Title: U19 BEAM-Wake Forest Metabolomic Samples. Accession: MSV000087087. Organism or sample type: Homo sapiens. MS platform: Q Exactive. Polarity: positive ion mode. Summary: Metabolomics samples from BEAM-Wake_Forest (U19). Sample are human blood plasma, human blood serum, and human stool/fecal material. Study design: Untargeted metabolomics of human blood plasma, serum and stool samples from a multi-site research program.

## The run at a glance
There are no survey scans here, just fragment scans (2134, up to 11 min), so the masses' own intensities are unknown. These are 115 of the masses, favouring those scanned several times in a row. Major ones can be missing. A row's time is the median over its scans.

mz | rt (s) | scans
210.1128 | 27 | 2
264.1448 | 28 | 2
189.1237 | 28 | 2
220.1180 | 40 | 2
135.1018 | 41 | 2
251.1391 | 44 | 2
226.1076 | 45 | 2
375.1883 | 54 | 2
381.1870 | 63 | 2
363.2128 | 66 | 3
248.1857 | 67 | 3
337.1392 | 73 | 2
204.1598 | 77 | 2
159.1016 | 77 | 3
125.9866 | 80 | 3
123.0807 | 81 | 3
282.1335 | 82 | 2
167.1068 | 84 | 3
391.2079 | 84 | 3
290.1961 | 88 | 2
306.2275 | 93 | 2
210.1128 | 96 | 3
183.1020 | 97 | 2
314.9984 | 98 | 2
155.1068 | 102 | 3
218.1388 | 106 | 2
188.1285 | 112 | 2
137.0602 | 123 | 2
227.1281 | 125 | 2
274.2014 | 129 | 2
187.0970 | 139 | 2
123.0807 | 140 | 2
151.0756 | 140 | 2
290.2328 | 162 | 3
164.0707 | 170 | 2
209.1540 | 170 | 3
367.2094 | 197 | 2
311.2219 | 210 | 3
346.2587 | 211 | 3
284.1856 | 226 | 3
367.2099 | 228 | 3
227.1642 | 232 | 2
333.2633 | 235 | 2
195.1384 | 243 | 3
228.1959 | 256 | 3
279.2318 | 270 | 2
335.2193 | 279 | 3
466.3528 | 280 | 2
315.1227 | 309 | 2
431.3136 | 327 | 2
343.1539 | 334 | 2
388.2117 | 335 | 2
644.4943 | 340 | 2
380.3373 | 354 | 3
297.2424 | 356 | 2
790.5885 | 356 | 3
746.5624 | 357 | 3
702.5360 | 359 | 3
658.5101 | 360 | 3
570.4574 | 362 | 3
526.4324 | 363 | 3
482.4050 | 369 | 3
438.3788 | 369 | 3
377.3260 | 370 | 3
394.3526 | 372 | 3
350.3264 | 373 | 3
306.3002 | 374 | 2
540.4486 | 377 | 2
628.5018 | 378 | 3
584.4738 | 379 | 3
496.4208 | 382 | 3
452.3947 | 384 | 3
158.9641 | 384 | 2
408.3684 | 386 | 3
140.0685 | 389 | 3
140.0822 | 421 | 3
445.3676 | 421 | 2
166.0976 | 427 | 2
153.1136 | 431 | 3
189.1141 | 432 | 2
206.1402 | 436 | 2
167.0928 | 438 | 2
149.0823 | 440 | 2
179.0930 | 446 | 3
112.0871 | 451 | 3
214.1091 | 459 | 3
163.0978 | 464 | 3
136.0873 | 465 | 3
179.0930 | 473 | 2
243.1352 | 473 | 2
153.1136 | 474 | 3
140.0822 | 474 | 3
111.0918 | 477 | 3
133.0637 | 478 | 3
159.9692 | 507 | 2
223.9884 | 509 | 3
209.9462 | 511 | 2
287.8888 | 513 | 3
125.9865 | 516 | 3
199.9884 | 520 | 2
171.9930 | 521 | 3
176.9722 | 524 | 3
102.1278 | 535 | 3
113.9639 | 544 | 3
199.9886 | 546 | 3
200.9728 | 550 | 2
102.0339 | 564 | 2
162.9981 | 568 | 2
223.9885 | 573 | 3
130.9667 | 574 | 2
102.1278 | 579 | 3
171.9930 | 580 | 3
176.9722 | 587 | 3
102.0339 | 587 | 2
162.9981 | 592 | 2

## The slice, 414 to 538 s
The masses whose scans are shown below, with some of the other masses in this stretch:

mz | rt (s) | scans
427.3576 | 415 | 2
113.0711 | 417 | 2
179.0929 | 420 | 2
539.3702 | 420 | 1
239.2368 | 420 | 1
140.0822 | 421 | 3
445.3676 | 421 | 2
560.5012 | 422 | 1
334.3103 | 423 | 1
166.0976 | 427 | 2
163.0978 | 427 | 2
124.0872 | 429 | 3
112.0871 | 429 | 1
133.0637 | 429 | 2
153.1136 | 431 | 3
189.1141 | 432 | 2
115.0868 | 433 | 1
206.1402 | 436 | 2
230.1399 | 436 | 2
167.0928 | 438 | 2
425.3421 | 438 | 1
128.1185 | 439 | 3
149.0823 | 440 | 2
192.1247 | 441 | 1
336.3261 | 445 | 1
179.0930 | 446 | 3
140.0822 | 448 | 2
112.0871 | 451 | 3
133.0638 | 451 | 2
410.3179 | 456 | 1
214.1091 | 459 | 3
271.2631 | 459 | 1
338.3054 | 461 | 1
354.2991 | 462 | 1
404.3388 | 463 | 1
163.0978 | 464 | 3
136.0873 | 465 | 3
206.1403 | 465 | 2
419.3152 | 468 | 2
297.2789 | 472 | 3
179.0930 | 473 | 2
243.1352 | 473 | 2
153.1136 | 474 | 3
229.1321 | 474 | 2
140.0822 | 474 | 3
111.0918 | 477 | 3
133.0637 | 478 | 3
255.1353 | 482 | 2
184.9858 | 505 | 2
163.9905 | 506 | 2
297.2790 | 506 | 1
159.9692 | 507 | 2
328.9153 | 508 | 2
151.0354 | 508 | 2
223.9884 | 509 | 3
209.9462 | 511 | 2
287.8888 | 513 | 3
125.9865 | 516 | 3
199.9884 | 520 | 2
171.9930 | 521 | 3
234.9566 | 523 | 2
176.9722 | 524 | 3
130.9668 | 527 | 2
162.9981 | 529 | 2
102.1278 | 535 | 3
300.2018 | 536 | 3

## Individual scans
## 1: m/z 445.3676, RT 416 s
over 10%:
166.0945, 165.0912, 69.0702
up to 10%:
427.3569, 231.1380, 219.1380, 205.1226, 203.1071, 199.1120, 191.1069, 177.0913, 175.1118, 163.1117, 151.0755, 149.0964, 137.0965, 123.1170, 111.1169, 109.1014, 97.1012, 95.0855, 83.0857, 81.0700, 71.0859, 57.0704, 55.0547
Composition C29H49O3+; not identified further.
Peak assignments:
- 205.1226 C13H17O2+
- 203.1071 C13H15O2+
- 191.1069 C12H15O2+
- 177.0913 C11H13O2+
- 165.0912 C10H13O2+
- 163.1117 C11H15O+
- 149.0964 C10H13O+
- 111.1169 C8H15+
- 109.1014 C8H13+
- 97.1012 C7H13+
- 95.0855 C7H11+
- 83.0857 C6H11+
- 81.0700 C6H9+
- 69.0702 C5H9+
- 57.0704 C4H9+
- 55.0547 C4H7+

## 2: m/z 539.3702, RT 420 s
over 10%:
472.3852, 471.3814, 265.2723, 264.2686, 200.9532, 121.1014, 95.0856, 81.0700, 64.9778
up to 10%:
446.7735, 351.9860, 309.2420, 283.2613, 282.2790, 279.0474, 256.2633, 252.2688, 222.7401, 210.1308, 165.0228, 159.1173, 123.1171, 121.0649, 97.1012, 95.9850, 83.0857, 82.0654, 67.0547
Composition C32H52NaO5+; not identified further. This ion alone may not settle the call. Some main peaks are unassigned, so the spectrum may be mixed.

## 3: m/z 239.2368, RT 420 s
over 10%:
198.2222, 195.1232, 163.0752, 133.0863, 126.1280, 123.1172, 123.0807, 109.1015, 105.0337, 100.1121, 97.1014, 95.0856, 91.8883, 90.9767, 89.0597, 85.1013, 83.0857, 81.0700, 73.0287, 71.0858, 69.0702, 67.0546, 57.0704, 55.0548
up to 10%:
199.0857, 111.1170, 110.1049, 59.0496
Composition C16H31O+; not identified further.
Peak assignments:
- 123.1172 C9H15+
- 111.1170 C8H15+
- 109.1015 C8H13+
- 97.1014 C7H13+
- 95.0856 C7H11+
- 85.1013 C6H13+
- 83.0857 C6H11+
- 81.0700 C6H9+
- 71.0858 C5H11+
- 69.0702 C5H9+
- 67.0546 C5H7+
- 59.0496 C3H7O+
- 57.0704 C4H9+
- 55.0548 C4H7+

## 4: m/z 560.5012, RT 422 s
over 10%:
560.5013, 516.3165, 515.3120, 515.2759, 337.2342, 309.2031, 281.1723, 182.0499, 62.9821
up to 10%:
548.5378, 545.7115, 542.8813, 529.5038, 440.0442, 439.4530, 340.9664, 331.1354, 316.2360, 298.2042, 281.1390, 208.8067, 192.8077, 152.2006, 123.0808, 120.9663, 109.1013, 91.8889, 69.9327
Composition C34H67NNaO3+; not identified further. This ion alone may not settle the call. Some main peaks are unassigned, so the spectrum may be mixed.

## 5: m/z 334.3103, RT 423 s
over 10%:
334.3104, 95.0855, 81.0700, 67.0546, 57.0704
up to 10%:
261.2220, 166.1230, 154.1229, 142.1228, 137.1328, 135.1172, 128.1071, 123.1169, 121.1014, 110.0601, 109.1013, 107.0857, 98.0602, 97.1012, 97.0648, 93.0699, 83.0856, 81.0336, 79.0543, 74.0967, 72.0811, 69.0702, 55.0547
Composition C22H40NO+; not identified further. Class: Fatty Acyls.
Peak assignments:
- 334.3104 C22H40NO+ precursor
- 261.2220 C18H29O+ (C4H11N lost)
- 166.1230 C10H16NO+
- 154.1229 C9H16NO+
- 142.1228 C8H16NO+
- 137.1328 C10H17+
- 135.1172 C10H15+
- 128.1071 C7H14NO+
- 123.1169 C9H15+
- 121.1014 C9H13+
- 110.0601 C6H8NO+
- 109.1013 C8H13+
- 107.0857 C8H11+
- 98.0602 C5H8NO+
- 97.1012 C7H13+
- 97.0648 C6H9O+
- 95.0855 C7H11+
- 93.0699 C7H9+
- 83.0856 C6H11+
- 81.0700 C6H9+
- 81.0336 C5H5O+
- 79.0543 C6H7+
- 74.0967 C4H12N+
- 72.0811 C4H10N+
- 69.0702 C5H9+
- 67.0546 C5H7+
- 57.0704 C4H9+
- 55.0547 C4H7+

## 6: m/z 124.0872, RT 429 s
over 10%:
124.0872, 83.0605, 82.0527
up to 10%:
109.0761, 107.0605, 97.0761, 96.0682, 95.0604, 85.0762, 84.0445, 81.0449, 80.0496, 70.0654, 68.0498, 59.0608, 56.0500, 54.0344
Composition C6H10N3+; not identified further.
Peak assignments:
- 124.0872 C6H10N3+ precursor
- 107.0605 C6H7N2+ (NH3 lost)
- 97.0761 C5H9N2+ (HCN lost)
- 95.0604 C5H7N2+ (CH3N lost)
- 83.0605 C4H7N2+ (C2H3N lost)
- 81.0449 C4H5N2+ (C2H5N lost)
- 68.0498 C4H6N+ (C2H4N2 lost)
- 59.0608 C2H7N2+ (C4H3N lost)
- 56.0500 C3H6N+ (C3H4N2 lost)
- 54.0344 C3H4N+ (C3H6N2 lost)

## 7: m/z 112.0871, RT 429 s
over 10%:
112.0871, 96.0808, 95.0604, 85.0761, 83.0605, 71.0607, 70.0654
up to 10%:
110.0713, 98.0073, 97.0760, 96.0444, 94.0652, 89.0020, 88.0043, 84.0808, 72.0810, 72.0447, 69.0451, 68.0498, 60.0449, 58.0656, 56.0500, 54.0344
Composition C5H10N3+; not identified further.
Peak assignments:
- 112.0871 C5H10N3+ precursor
- 95.0604 C5H7N2+ (NH3 lost)
- 85.0761 C4H9N2+ (HCN lost)
- 83.0605 C4H7N2+ (CH3N lost)
- 72.0810 C4H10N+ (CN2 lost)
- 71.0607 C3H7N2+ (C2H3N lost)
- 70.0654 C4H8N+ (CH2N2 lost)
- 69.0451 C3H5N2+ (C2H5N lost)
- 68.0498 C4H6N+ (CH4N2 lost)
- 58.0656 C3H8N+ (C2H2N2 lost)
- 56.0500 C3H6N+ (C2H4N2 lost)
- 54.0344 C3H4N+ (C2H6N2 lost)

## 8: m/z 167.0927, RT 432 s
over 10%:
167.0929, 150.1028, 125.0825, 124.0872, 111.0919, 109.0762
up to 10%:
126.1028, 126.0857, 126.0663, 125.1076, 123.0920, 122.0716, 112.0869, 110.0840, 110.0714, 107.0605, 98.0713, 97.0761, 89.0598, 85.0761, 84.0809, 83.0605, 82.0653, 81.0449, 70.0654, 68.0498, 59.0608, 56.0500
C7H11N4O+; most likely C7H10N4O as [M+H]+. No structure assigned.
Possible structures for C7H10N4O [M+H]+ (probability):
- CC(=O)Nc1nc(C)nc(C)n1 (in silico), p=0.09
- CC(=O)Nc1nnc(C)c(C)n1 (in silico), p=0.05
- N-(4-amino-2-methylpyrimidin-5-yl)acetamide, CC(=O)Nc1cnc(C)nc1N, p=0.04
- not listed, p=0.82
Peak assignments:
- 167.0929 C7H11N4O+ precursor
- 125.0825 C5H9N4+ (C2H2O lost)
- 124.0872 C6H10N3+ (HNCO lost)
- 122.0716 C6H8N3+ (CH3NO lost)
- 111.0919 C6H11N2+ (CN2O lost)
- 109.0762 C6H9N2+ (CH2N2O lost)
- 97.0761 C5H9N2+ (C2H2N2O lost)
- 85.0761 C4H9N2+ (C3H2N2O lost)
- 84.0809 C5H10N+ (C2HN3O lost)
- 83.0605 C4H7N2+ (C3H4N2O lost)
- 81.0449 C4H5N2+ (C3H6N2O lost)
- 70.0654 C4H8N+ (C3H3N3O lost)
- 59.0608 C2H7N2+
- 56.0500 C3H6N+

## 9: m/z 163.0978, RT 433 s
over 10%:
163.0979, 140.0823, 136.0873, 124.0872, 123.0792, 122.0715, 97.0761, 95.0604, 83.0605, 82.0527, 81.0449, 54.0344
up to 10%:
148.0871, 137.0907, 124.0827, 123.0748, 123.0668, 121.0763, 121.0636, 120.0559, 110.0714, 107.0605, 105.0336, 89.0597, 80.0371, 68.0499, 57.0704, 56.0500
Composition C8H11N4+; not identified further.
Peak assignments:
- 163.0979 C8H11N4+ precursor
- 136.0873 C7H10N3+ (HCN lost)
- 124.0872 C6H10N3+ (C2HN lost)
- 123.0792 C6H9N3+•
- 123.0668 C5H7N4+ (C3H4 lost)
- 122.0715 C6H8N3+ (C2H3N lost)
- 121.0763 C7H9N2+ (CH2N2 lost)
- 107.0605 C6H7N2+ (C2H4N2 lost)
- 97.0761 C5H9N2+ (C3H2N2 lost)
- 95.0604 C5H7N2+ (C3H4N2 lost)
- 83.0605 C4H7N2+ (C4H4N2 lost)
- 81.0449 C4H5N2+ (C4H6N2 lost)
- 54.0344 C3H4N+

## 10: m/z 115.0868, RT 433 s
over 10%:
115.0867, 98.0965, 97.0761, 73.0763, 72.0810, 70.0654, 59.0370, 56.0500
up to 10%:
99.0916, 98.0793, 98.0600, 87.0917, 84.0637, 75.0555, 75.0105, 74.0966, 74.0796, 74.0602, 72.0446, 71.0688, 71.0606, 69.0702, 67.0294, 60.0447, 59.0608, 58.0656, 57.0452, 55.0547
C5H11N2O+; most likely C5H10N2O as [M+H]+. No structure assigned.
Peak assignments:
- 115.0867 C5H11N2O+ precursor
- 98.0600 C5H8NO+ (NH3 lost)
- 97.0761 C5H9N2+ (H2O lost)
- 75.0555 C2H7N2O+ (C3H4 lost)
- 74.0602 C3H8NO+ (C2H3N lost)
- 73.0763 C3H9N2+ (C2H2O lost)
- 72.0810 C4H10N+ (HNCO lost)
- 71.0606 C3H7N2+ (C2H4O lost)
- 70.0654 C4H8N+ (CH3NO lost)
- 67.0294 C3H3N2+
- 60.0447 C2H6NO+ (C3H5N lost)
- 59.0608 C2H7N2+ (C3H4O lost)
- 58.0656 C3H8N+ (C2H3NO lost)
- 56.0500 C3H6N+ (C2H5NO lost)
- 55.0547 C4H7+ (CH4N2O lost)

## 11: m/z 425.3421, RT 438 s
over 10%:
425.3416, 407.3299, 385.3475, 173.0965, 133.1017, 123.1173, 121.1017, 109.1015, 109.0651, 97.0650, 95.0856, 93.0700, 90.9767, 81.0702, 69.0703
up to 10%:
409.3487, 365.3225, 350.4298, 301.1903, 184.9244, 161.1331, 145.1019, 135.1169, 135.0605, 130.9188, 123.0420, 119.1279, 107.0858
Composition C29H45O2+; not identified further.
Peak assignments:
- 425.3416 C29H45O2+ precursor
- 173.0965 C12H13O+
- 161.1331 C12H17+
- 145.1019 C11H13+
- 135.1169 C10H15+
- 133.1017 C10H13+
- 123.1173 C9H15+
- 121.1017 C9H13+
- 109.1015 C8H13+
- 109.0651 C7H9O+
- 107.0858 C8H11+
- 97.0650 C6H9O+
- 95.0856 C7H11+
- 93.0700 C7H9+
- 81.0702 C6H9+
- 69.0703 C5H9+

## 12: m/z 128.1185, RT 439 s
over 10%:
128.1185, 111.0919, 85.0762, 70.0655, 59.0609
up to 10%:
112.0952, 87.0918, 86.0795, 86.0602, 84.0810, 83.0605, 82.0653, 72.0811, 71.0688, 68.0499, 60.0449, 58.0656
Composition C6H14N3+; not identified further.
Possible structures for C6H13N3 [M+H]+ (probability):
- 2-(2-methyl-4,5-dihydroimidazol-1-yl)ethanamine, CC1=NCCN1CCN, p=0.10
- not listed, p=0.90
Peak assignments:
- 128.1185 C6H14N3+ precursor
- 111.0919 C6H11N2+ (NH3 lost)
- 85.0762 C4H9N2+ (C2H5N lost)
- 83.0605 C4H7N2+ (C2H7N lost)
- 70.0655 C4H8N+ (C2H6N2 lost)
- 59.0609 C2H7N2+ (C4H7N lost)

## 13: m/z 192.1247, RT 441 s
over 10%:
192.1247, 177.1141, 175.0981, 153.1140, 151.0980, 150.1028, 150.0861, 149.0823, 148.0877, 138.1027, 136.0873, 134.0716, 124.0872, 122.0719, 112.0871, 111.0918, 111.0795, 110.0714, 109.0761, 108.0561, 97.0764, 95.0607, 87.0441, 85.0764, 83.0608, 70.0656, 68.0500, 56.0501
Composition C9H14N5+; not identified further.
Peak assignments:
- 192.1247 C9H14N5+ precursor
- 175.0981 C9H11N4+ (NH3 lost)
- 153.1140 C7H13N4+ (C2HN lost)
- 151.0980 C7H11N4+ (C2H3N lost)
- 150.1028 C8H12N3+ (CH2N2 lost)
- 149.0823 C7H9N4+ (C2H5N lost)
- 148.0877 C8H10N3+ (CH4N2 lost)
- 138.1027 C7H12N3+ (C2H2N2 lost)
- 136.0873 C7H10N3+ (C2H4N2 lost)
- 134.0716 C7H8N3+ (C2H6N2 lost)
- 124.0872 C6H10N3+ (C3H4N2 lost)
- 122.0719 C6H8N3+ (C3H6N2 lost)
- 112.0871 C5H10N3+ (C4H4N2 lost)
- 111.0918 C6H11N2+ (C3H3N3 lost)
- 110.0714 C5H8N3+ (C4H6N2 lost)
- 109.0761 C6H9N2+ (C3H5N3 lost)
- 108.0561 C5H6N3+ (C4H8N2 lost)
- 97.0764 C5H9N2+ (C4H5N3 lost)
- 95.0607 C5H7N2+ (C4H7N3 lost)
- 85.0764 C4H9N2+
- 83.0608 C4H7N2+
- 70.0656 C4H8N+
- 68.0500 C4H6N+
- 56.0501 C3H6N+

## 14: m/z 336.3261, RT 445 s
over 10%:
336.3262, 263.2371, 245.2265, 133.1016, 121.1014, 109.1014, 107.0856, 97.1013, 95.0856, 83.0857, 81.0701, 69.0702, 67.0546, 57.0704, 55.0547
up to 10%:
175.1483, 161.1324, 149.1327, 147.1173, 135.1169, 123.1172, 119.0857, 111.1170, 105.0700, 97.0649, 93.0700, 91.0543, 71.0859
Composition C22H42NO+; not identified further.
Peak assignments:
- 336.3262 C22H42NO+ precursor
- 263.2371 C18H31O+ (C4H11N lost)
- 175.1483 C13H19+
- 161.1324 C12H17+
- 149.1327 C11H17+
- 147.1173 C11H15+
- 135.1169 C10H15+
- 133.1016 C10H13+
- 123.1172 C9H15+
- 121.1014 C9H13+
- 119.0857 C9H11+
- 111.1170 C8H15+
- 109.1014 C8H13+
- 107.0856 C8H11+
- 105.0700 C8H9+
- 97.1013 C7H13+
- 97.0649 C6H9O+
- 95.0856 C7H11+
- 93.0700 C7H9+
- 91.0543 C7H7+
- 83.0857 C6H11+
- 81.0701 C6H9+
- 71.0859 C5H11+
- 69.0702 C5H9+
- 67.0546 C5H7+
- 57.0704 C4H9+
- 55.0547 C4H7+

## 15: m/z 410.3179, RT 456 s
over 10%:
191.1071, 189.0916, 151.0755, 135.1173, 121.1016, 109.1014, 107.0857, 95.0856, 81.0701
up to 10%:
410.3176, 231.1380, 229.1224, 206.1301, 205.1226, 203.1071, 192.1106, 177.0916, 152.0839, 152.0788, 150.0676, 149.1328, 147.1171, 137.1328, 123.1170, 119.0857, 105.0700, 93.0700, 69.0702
Level 4: C28H42O2+.
Peak assignments:
- 410.3176 C28H42O2+ precursor
- 231.1380 C15H19O2+
- 229.1224 C15H17O2+
- 205.1226 C13H17O2+
- 203.1071 C13H15O2+
- 191.1071 C12H15O2+
- 189.0916 C12H13O2+
- 177.0916 C11H13O2+
- 151.0755 C9H11O2+
- 149.1328 C11H17+
- 147.1171 C11H15+
- 137.1328 C10H17+
- 135.1173 C10H15+
- 123.1170 C9H15+
- 121.1016 C9H13+
- 119.0857 C9H11+
- 109.1014 C8H13+
- 107.0857 C8H11+
- 105.0700 C8H9+
- 95.0856 C7H11+
- 93.0700 C7H9+
- 81.0701 C6H9+
- 69.0702 C5H9+

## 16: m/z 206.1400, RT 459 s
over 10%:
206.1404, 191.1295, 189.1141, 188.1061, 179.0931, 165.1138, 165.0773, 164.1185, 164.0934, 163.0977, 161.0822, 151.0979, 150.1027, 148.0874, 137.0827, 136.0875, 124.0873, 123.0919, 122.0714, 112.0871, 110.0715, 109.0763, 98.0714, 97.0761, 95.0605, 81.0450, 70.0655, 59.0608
Ion formula probably C10H16N5+.
Peak assignments:
- 206.1404 C10H16N5+ precursor
- 189.1141 C10H13N4+ (NH3 lost)
- 188.1061 C10H12N4+•
- 165.1138 C8H13N4+ (C2H3N lost)
- 164.1185 C9H14N3+ (CH2N2 lost)
- 164.0934 C7H10N5+ (C3H6 lost)
- 163.0977 C8H11N4+ (C2H5N lost)
- 161.0822 C8H9N4+ (C2H7N lost)
- 151.0979 C7H11N4+ (C3H5N lost)
- 150.1027 C8H12N3+ (C2H4N2 lost)
- 148.0874 C8H10N3+ (C2H6N2 lost)
- 137.0827 C6H9N4+ (C4H7N lost)
- 136.0875 C7H10N3+ (C3H6N2 lost)
- 124.0873 C6H10N3+ (C4H6N2 lost)
- 123.0919 C7H11N2+ (C3H5N3 lost)
- 122.0714 C6H8N3+ (C4H8N2 lost)
- 112.0871 C5H10N3+ (C5H6N2 lost)
- 110.0715 C5H8N3+ (C5H8N2 lost)
- 109.0763 C6H9N2+ (C4H7N3 lost)
- 98.0714 C4H8N3+
- 97.0761 C5H9N2+
- 95.0605 C5H7N2+
- 81.0450 C4H5N2+
- 70.0655 C4H8N+
- 59.0608 C2H7N2+

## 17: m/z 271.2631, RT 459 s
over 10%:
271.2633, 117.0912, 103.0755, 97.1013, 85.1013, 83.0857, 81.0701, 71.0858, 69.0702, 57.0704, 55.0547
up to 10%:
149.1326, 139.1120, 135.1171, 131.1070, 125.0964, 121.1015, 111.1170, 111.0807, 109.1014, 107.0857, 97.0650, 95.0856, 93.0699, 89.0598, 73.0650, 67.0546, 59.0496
Composition C17H35O2+; not identified further.
Peak assignments:
- 271.2633 C17H35O2+ precursor
- 149.1326 C11H17+
- 139.1120 C9H15O+
- 135.1171 C10H15+
- 131.1070 C7H15O2+
- 125.0964 C8H13O+
- 121.1015 C9H13+
- 117.0912 C6H13O2+
- 111.1170 C8H15+
- 111.0807 C7H11O+
- 109.1014 C8H13+
- 107.0857 C8H11+
- 103.0755 C5H11O2+
- 97.1013 C7H13+
- 97.0650 C6H9O+
- 95.0856 C7H11+
- 93.0699 C7H9+
- 85.1013 C6H13+
- 83.0857 C6H11+
- 81.0701 C6H9+
- 73.0650 C4H9O+
- 71.0858 C5H11+
- 69.0702 C5H9+
- 67.0546 C5H7+
- 59.0496 C3H7O+
- 57.0704 C4H9+
- 55.0547 C4H7+

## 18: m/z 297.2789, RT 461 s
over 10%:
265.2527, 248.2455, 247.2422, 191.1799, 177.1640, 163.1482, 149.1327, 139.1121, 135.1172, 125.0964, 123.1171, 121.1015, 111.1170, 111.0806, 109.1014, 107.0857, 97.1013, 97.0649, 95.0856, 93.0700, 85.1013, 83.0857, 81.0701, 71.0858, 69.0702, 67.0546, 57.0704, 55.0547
Composition C19H37O2+; not identified further.
Peak assignments:
- 265.2527 C18H33O+ (CH4O lost)
- 247.2422 C18H31+
- 163.1482 C12H19+
- 149.1327 C11H17+
- 139.1121 C9H15O+
- 135.1172 C10H15+
- 125.0964 C8H13O+
- 123.1171 C9H15+
- 121.1015 C9H13+
- 111.1170 C8H15+
- 111.0806 C7H11O+
- 109.1014 C8H13+
- 107.0857 C8H11+
- 97.1013 C7H13+
- 97.0649 C6H9O+
- 95.0856 C7H11+
- 93.0700 C7H9+
- 85.1013 C6H13+
- 83.0857 C6H11+
- 81.0701 C6H9+
- 71.0858 C5H11+
- 69.0702 C5H9+
- 67.0546 C5H7+
- 57.0704 C4H9+
- 55.0547 C4H7+

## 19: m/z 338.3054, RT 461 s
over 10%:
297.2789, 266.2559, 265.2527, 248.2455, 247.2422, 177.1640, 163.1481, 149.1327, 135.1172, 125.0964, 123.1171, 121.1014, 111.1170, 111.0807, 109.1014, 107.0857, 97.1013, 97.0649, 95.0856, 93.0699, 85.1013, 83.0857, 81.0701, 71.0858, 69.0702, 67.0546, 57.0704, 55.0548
Composition C21H40NO2+; not identified further.
Peak assignments:
- 297.2789 C19H37O2+ (C2H3N lost)
- 265.2527 C18H33O+ (C3H7NO lost)
- 247.2422 C18H31+ (C3H9NO2 lost)
- 177.1640 C13H21+
- 163.1481 C12H19+
- 149.1327 C11H17+
- 135.1172 C10H15+
- 125.0964 C8H13O+
- 123.1171 C9H15+
- 121.1014 C9H13+
- 111.1170 C8H15+
- 111.0807 C7H11O+
- 109.1014 C8H13+
- 107.0857 C8H11+
- 97.1013 C7H13+
- 97.0649 C6H9O+
- 95.0856 C7H11+
- 93.0699 C7H9+
- 85.1013 C6H13+
- 83.0857 C6H11+
- 81.0701 C6H9+
- 71.0858 C5H11+
- 69.0702 C5H9+
- 67.0546 C5H7+
- 57.0704 C4H9+
- 55.0548 C4H7+

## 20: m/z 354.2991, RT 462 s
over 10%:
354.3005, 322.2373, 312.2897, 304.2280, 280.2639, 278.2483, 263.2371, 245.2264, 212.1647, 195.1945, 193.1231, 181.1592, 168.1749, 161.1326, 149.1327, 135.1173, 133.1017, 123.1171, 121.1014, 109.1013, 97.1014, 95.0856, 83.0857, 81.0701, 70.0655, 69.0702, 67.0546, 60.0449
Composition C21H40NO3+; not identified further.
Peak assignments:
- 354.3005 C21H40NO3+ precursor
- 312.2897 C19H38NO2+ (C2H2O lost)
- 280.2639 C18H34NO+ (C3H6O2 lost)
- 278.2483 C18H32NO+ (C3H8O2 lost)
- 263.2371 C18H31O+ (C3H9NO2 lost)
- 245.2264 C18H29+
- 212.1647 C12H22NO2+
- 193.1231 C12H17O2+
- 181.1592 C12H21O+
- 168.1749 C11H22N+
- 161.1326 C12H17+
- 149.1327 C11H17+
- 135.1173 C10H15+
- 133.1017 C10H13+
- 123.1171 C9H15+
- 121.1014 C9H13+
- 109.1013 C8H13+
- 97.1014 C7H13+
- 95.0856 C7H11+
- 83.0857 C6H11+
- 81.0701 C6H9+
- 70.0655 C4H8N+
- 69.0702 C5H9+
- 67.0546 C5H7+
- 60.0449 C2H6NO+

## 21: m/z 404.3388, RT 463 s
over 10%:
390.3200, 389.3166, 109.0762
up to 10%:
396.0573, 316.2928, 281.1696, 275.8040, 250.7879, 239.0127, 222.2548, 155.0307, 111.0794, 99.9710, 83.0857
Fragments with one fitting formula: 109.0762 C6H9N2+, 83.0857 C6H11+. Candidate ion formulas, none certain: C23H42N5O+ 0.17.

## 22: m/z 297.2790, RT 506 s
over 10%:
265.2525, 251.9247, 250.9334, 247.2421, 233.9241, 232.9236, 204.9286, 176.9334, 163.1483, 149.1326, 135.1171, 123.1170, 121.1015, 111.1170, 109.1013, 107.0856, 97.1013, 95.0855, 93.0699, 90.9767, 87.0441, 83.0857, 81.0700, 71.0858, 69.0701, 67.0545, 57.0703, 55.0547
Composition C19H37O2+; not identified further. A better scan would help confirm this.
Peak assignments:
- 265.2525 C18H33O+ (CH4O lost)
- 247.2421 C18H31+
- 163.1483 C12H19+
- 149.1326 C11H17+
- 135.1171 C10H15+
- 123.1170 C9H15+
- 121.1015 C9H13+
- 111.1170 C8H15+
- 109.1013 C8H13+
- 107.0856 C8H11+
- 97.1013 C7H13+
- 95.0855 C7H11+
- 93.0699 C7H9+
- 87.0441 C4H7O2+
- 83.0857 C6H11+
- 81.0700 C6H9+
- 71.0858 C5H11+
- 69.0701 C5H9+
- 67.0545 C5H7+
- 57.0703 C4H9+
- 55.0547 C4H7+

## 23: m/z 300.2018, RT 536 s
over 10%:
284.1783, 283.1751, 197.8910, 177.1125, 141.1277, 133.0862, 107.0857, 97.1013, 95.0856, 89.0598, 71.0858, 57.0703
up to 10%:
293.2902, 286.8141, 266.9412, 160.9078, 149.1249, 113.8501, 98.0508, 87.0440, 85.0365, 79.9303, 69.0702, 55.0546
Composition C12H30NO7+; not identified further.
Possible structures for C12H26O7 [M+NH4]+ (probability):
- Hexaethylene glycol, OCCOCCOCCOCCOCCOCCO, p=0.39
- COC(COCCOCCOCC(OC)OC)OC, p=0.06
- not listed, p=0.55
Peak assignments:
- 283.1751 C12H27O7+ (NH3 lost)
- 141.1277 C9H17O+
- 133.0862 C6H13O3+
- 107.0857 C8H11+
- 97.1013 C7H13+
- 95.0856 C7H11+
- 89.0598 C4H9O2+
- 87.0440 C4H7O2+
- 71.0858 C5H11+
- 69.0702 C5H9+
- 57.0703 C4H9+
- 55.0546 C4H7+

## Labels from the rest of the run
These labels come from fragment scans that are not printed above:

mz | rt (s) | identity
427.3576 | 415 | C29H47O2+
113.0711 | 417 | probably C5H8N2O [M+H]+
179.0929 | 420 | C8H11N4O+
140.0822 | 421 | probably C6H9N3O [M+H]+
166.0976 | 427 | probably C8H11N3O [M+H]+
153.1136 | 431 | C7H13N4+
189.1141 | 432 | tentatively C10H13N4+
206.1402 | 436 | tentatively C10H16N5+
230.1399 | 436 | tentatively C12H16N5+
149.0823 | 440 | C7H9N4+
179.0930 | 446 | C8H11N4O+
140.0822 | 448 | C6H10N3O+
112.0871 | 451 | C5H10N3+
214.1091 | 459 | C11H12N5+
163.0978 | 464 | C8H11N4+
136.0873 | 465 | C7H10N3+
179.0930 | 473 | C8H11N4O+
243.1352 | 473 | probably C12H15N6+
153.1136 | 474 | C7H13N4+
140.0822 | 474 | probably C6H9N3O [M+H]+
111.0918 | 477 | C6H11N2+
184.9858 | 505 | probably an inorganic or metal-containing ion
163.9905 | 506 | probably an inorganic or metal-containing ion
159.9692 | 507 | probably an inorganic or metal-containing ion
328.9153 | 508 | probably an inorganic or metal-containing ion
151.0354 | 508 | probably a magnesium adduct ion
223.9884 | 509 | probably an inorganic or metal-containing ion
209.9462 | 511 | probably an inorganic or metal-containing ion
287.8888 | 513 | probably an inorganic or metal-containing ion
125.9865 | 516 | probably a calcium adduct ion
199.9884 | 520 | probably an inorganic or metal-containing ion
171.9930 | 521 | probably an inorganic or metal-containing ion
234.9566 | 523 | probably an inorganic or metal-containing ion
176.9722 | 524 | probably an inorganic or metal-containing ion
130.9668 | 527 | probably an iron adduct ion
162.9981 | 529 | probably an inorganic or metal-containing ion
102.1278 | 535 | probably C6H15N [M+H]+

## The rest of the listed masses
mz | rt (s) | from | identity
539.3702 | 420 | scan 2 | probably C32H52NaO5+ (the spectrum may be mixed)
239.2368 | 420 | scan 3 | C16H31O+
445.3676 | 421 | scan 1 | C29H49O3+
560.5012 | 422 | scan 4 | probably C34H67NNaO3+ (the spectrum may be mixed)
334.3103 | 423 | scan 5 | C22H40NO+
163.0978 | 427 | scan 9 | C8H11N4+
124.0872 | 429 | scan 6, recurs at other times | C6H10N3+ (perhaps background, or a peak's tail)
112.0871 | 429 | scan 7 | C5H10N3+
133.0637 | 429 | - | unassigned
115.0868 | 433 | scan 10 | probably C5H10N2O [M+H]+
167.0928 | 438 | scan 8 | probably C7H10N4O [M+H]+
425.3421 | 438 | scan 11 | C29H45O2+
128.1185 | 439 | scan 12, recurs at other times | C6H14N3+ (perhaps background, or a peak's tail)
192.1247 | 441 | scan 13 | C9H14N5+
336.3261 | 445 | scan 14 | C22H42NO+
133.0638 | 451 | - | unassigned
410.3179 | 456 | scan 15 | C28H42O2+
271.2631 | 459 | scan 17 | C17H35O2+
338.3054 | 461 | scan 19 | C21H40NO2+
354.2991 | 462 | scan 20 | C21H40NO3+
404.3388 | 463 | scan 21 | unassigned
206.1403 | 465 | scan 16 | tentatively C10H16N5+
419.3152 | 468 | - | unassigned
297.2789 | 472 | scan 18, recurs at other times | C19H37O2+ (perhaps background, or a peak's tail)
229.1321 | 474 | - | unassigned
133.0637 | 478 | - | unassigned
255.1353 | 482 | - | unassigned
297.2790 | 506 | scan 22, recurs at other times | probably C19H37O2+ (perhaps background, or a peak's tail)
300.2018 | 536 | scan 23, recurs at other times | C12H30NO7+ (perhaps background, or a peak's tail)